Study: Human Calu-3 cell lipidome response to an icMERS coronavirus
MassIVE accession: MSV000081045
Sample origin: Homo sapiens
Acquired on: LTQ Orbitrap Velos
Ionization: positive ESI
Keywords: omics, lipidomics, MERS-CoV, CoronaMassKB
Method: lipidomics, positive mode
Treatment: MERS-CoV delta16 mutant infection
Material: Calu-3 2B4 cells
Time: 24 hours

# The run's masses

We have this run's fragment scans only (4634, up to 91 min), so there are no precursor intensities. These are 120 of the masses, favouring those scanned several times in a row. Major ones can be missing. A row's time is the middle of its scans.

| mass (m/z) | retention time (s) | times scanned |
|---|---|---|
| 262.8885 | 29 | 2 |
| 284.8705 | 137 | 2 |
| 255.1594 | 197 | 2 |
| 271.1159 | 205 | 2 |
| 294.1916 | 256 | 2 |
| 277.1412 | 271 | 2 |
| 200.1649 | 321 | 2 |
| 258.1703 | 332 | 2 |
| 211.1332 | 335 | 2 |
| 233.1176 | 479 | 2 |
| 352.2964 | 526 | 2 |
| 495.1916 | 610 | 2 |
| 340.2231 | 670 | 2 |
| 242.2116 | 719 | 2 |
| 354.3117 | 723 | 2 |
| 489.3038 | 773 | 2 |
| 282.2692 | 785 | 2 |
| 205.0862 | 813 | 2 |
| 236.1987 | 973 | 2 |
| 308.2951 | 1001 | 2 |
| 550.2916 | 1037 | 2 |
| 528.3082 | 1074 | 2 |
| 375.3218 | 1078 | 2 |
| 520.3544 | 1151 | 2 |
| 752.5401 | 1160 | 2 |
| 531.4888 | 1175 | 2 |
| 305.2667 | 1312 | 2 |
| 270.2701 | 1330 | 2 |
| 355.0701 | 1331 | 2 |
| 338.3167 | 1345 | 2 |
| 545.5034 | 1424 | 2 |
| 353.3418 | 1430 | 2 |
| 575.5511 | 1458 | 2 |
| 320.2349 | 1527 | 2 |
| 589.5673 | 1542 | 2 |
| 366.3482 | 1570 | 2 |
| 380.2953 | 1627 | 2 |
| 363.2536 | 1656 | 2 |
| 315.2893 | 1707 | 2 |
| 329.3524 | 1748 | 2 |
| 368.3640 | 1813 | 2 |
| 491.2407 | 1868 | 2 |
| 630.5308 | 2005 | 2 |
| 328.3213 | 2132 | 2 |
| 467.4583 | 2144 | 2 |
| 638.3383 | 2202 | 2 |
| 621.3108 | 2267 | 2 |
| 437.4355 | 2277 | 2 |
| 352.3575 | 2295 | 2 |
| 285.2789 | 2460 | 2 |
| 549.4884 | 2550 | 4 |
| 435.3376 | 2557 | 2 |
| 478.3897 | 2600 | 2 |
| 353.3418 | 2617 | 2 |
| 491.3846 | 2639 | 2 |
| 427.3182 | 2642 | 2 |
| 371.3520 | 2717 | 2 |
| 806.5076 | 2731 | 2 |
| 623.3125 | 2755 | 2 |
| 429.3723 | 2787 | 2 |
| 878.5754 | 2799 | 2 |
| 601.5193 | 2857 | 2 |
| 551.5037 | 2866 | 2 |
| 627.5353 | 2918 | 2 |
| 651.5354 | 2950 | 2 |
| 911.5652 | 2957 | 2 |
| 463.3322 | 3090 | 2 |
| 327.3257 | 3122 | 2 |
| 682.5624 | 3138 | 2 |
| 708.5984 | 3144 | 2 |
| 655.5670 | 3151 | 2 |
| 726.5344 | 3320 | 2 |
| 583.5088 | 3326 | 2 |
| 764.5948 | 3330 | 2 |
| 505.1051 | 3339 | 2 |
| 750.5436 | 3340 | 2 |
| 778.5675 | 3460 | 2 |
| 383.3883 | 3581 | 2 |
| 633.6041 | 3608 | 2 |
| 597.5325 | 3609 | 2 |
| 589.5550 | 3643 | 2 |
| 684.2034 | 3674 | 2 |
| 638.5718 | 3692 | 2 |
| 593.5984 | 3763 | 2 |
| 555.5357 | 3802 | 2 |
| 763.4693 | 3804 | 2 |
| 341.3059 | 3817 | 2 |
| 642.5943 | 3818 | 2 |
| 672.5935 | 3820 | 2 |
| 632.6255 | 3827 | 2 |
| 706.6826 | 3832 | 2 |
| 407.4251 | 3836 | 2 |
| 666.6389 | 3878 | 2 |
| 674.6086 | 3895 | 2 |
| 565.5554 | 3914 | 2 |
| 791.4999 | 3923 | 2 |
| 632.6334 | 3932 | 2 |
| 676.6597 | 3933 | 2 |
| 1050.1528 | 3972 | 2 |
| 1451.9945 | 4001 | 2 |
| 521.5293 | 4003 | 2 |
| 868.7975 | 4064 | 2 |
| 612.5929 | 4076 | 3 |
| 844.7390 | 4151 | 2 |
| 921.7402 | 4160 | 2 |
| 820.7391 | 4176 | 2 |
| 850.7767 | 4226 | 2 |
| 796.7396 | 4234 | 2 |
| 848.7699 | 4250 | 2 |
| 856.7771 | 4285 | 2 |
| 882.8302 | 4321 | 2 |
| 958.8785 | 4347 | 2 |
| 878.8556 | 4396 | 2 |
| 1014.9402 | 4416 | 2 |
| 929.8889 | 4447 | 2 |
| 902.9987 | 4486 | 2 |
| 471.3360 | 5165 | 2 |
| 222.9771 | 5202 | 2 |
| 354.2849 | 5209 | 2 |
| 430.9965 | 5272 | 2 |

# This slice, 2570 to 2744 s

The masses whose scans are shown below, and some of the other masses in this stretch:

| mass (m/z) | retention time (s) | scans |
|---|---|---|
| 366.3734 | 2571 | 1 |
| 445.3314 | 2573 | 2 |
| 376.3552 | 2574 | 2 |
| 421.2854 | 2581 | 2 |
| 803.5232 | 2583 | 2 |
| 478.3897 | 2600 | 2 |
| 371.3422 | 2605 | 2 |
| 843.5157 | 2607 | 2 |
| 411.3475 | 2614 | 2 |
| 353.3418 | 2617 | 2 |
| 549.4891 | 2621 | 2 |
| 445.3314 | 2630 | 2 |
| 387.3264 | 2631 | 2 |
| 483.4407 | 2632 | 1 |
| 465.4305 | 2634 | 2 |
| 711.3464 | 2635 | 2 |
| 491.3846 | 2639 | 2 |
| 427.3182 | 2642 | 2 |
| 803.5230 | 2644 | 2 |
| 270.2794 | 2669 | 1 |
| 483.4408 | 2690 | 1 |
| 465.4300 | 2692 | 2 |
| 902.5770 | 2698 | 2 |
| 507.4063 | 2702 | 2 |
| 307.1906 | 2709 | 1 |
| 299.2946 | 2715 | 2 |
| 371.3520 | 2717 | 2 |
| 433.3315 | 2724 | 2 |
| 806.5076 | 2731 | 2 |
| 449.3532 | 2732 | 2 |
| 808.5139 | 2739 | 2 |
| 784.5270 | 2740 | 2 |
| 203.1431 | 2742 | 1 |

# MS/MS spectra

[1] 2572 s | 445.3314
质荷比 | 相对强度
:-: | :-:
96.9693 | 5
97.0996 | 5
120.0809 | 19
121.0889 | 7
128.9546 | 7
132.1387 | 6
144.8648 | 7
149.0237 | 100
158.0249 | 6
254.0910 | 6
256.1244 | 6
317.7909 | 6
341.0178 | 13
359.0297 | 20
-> Likely siloxane background ion. This scan alone may not settle the call. (p = 0.93)

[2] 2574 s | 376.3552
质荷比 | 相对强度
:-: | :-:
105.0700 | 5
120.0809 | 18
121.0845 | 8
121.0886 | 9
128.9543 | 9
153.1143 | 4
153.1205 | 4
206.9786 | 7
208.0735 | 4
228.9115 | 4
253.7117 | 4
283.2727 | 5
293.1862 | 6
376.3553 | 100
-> Fragments with one fitting formula: 120.0809 C8H10N+, 105.0700 C8H9+.

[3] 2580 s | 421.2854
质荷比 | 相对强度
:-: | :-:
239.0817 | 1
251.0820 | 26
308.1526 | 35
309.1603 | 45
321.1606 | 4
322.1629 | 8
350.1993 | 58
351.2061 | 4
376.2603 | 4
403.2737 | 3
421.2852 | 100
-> Likely formula C27H36N2O2 ([M+H]+, ion C27H37N2O2+). (p = 1.00). Likely class: Anthracenes.
Peak formulas, by exact mass: 251.0820: C15H11N2O2+ loss of C12H26; 308.1526: C19H20N2O2+•; 309.1603: C19H21N2O2+ loss of C8H16; 321.1606: C20H21N2O2+ loss of C7H16; 350.1993: C22H26N2O2+•; 351.2061: C22H27N2O2+ loss of C5H10; 403.2737: C27H35N2O+ loss of H2O; 421.2852: precursor
Ranked candidates for C27H36N2O2 [M+H]+: CCCCCCCCNc1ccc(NCCCCC)c2c1C(=O)c1ccccc1C2=O (in silico): 0.14; 1-(2-ethylhexylamino)-4-(pentylamino)anthracene-9,10-dione, CCCCCNc1ccc(NCC(CC)CCCC)c2c1C(=O)c1ccccc1C2=O: 0.06; CCCCC(CC)CNc1ccc(NCCC(C)C)c2c1C(=O)c1ccccc1C2=O: 0.04; not listed: 0.76

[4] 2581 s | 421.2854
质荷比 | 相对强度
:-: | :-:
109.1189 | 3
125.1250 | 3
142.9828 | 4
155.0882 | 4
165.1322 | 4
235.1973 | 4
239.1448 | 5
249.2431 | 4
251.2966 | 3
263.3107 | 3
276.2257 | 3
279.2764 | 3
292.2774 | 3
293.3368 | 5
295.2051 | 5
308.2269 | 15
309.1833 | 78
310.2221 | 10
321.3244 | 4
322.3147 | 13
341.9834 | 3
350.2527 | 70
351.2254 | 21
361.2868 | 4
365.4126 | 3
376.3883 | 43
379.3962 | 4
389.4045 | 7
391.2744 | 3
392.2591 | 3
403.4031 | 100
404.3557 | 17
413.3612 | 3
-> The ion is C27H37N2O2+. This scan alone may not settle the call.

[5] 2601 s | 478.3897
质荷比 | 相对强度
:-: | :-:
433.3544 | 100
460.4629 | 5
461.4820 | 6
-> Tentatively Orlistat, CCCCCCCCCCCC(CC1OC(=O)C1CCCCCC)OC(=O)C(CC(C)C)NC=O or a related isomer (C29H53NO5, [M+H-H2O]+). (p = 0.53).
Peak formulas, by exact mass: 433.3544: C27H47NO3+•

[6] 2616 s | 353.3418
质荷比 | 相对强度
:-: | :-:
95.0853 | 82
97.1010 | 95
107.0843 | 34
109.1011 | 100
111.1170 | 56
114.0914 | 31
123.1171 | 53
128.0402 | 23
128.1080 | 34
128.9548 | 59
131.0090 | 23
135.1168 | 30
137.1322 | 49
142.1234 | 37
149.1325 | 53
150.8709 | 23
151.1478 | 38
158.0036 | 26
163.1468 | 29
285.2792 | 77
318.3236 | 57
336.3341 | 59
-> Tentative composition C23H45O2+. (p = 0.73).
Peak formulas, by exact mass: 95.0853: C7H11+; 97.1010: C7H13+; 109.1011: C8H13+; 111.1170: C8H15+; 123.1171: C9H15+; 135.1168: C10H15+; 137.1322: C10H17+; 149.1325: C11H17+; 151.1478: C11H19+; 285.2792: C18H37O2+ loss of C5H8

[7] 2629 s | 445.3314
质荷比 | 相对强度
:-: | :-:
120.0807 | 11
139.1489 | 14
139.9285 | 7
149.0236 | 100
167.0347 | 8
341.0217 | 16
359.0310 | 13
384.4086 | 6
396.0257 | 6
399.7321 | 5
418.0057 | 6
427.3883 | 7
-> Fragments with one fitting formula: 139.1489 C10H19+, 120.0807 C8H10N+. Candidate ion formulas, none certain: C28H45O4+, score 0.45.

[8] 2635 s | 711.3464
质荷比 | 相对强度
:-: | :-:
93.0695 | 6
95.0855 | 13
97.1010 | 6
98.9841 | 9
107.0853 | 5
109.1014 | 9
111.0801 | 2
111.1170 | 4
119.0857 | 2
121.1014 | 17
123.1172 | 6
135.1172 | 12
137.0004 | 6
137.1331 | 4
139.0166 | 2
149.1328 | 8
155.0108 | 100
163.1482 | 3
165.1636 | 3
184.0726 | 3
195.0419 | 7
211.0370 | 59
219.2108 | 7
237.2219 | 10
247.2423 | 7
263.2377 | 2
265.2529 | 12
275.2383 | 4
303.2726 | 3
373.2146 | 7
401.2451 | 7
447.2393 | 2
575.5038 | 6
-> Fragments with one fitting formula: 149.1328 C11H17+, 135.1172 C10H15+, 123.1172 C9H15+, 121.1014 C9H13+, 109.1014 C8H13+, 97.1010 C7H13+, 95.0855 C7H11+, 93.0695 C7H9+. Candidate ion formulas, none certain: C36H52N2NaO11+, score 0.12.

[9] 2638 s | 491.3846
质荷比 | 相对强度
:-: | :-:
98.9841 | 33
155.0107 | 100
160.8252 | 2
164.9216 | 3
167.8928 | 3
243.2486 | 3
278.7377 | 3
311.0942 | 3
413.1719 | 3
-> Tentative composition C29H51N2O4+. This scan alone may not settle the call. Some main peaks are unassigned, so the spectrum may be mixed.

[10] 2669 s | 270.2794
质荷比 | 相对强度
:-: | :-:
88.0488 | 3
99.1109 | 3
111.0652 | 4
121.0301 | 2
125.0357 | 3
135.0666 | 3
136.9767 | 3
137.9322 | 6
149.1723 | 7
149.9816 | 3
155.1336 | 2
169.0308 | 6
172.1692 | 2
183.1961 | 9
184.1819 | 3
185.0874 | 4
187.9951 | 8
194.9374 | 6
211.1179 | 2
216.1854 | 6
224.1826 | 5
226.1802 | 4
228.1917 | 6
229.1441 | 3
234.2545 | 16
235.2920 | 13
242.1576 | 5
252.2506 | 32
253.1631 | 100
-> Tentative composition C17H36NO+.

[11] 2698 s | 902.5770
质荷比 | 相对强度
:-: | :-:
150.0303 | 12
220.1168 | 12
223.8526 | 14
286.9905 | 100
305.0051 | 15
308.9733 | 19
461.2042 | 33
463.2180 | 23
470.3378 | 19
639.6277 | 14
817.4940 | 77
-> Tentative composition C47H85NO13P+. This ion alone may not settle the call.

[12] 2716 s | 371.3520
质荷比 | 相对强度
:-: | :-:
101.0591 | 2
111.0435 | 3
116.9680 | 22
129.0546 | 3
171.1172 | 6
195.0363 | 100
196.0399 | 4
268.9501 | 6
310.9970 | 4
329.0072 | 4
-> Tentative composition C23H47O3+. This ion alone may not settle the call. Some main peaks are unassigned, so the spectrum may be mixed.

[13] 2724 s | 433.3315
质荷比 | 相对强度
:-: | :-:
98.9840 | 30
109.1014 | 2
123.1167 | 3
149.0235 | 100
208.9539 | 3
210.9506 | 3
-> Tentative composition C27H45O4+. (p = 0.58).
Peak formulas, by exact mass: 149.0235: C8H5O3+
Ranked candidates for C27H44O4 [M+H]+: 2-O-decyl 1-O-nonyl benzene-1,2-dicarboxylate, CCCCCCCCCCOC(=O)c1ccccc1C(=O)OCCCCCCCCC: 0.16; not listed: 0.84

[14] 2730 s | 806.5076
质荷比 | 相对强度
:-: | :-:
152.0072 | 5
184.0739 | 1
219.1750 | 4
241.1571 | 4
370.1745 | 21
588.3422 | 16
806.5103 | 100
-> Tentatively CC(C)Cc1cc(Cn2c(=O)n(Cc3cc(CC(C)C)c(O)c(C(C)(C)C)c3)c(=O)n(Cc3cc(CC(C)C)c(O)c(C(C)(C)C)c3)c2=O)cc(C(C)(C)C)c1O or a related isomer (C48H69N3O6, [M+Na]+). (p = 0.51). Likely class: Benzene and substituted derivatives.
Peak formulas, by exact mass: 152.0072: C3H3N3NaO3+; 219.1750: C15H23O+; 241.1571: C15H22NaO+; 370.1745: C18H25N3NaO4+; 806.5103: precursor

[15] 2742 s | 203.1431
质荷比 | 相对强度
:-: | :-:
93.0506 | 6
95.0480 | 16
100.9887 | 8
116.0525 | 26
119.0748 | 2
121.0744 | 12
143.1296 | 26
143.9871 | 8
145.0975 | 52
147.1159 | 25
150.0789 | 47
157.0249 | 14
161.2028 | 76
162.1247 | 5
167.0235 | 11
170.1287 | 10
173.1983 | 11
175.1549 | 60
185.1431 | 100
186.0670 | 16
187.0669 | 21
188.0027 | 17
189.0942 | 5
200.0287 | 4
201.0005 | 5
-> No annotation.

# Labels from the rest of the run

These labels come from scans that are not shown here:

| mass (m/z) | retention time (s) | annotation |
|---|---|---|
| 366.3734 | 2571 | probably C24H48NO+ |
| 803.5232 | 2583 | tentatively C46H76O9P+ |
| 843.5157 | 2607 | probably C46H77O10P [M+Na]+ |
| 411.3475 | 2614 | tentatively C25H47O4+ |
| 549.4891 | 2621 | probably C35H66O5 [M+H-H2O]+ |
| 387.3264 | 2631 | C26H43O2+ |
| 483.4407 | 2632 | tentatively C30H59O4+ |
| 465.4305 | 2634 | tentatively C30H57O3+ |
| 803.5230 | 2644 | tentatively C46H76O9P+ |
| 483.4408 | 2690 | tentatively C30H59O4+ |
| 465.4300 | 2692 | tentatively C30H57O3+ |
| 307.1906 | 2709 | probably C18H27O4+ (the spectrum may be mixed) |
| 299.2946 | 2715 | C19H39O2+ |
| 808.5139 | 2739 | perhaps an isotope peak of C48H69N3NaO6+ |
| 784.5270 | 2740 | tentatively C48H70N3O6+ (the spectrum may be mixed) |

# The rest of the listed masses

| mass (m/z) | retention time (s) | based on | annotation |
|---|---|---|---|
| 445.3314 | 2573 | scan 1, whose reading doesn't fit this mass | unknown |
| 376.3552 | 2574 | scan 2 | unknown |
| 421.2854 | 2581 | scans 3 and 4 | probably C27H36N2O2 [M+H]+ |
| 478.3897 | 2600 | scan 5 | tentatively Orlistat or an isomer, C29H53NO5 [M+H-H2O]+ |
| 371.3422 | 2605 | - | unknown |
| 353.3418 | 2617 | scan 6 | tentatively C23H45O2+ |
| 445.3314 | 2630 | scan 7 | unknown |
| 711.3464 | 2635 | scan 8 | unknown |
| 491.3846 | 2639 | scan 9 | tentatively C29H51N2O4+ (the spectrum may be mixed) |
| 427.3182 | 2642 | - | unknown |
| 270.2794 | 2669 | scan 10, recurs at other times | tentatively C17H36NO+ (perhaps background, or a peak's tail) |
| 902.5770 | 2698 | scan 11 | tentatively C47H85NO13P+ |
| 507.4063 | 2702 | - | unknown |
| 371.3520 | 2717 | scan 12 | tentatively C23H47O3+ (the spectrum may be mixed) |
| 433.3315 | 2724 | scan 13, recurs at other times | tentatively C27H45O4+ (perhaps background, or a peak's tail) |
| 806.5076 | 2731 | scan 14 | tentatively CC(C)Cc1cc(Cn2c(=O)n(Cc3cc(CC(C)C)c(O)c(C(C)(C)C)c3)c(=O)n(Cc3cc(CC(C)C)c(O)c(C(C)(C)C)c3)c2=O)cc(C(C)(C)C)c1O or an isomer, C48H69N3O6 [M+Na]+, usually a lab contaminant |
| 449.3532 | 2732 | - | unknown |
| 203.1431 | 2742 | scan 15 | unknown |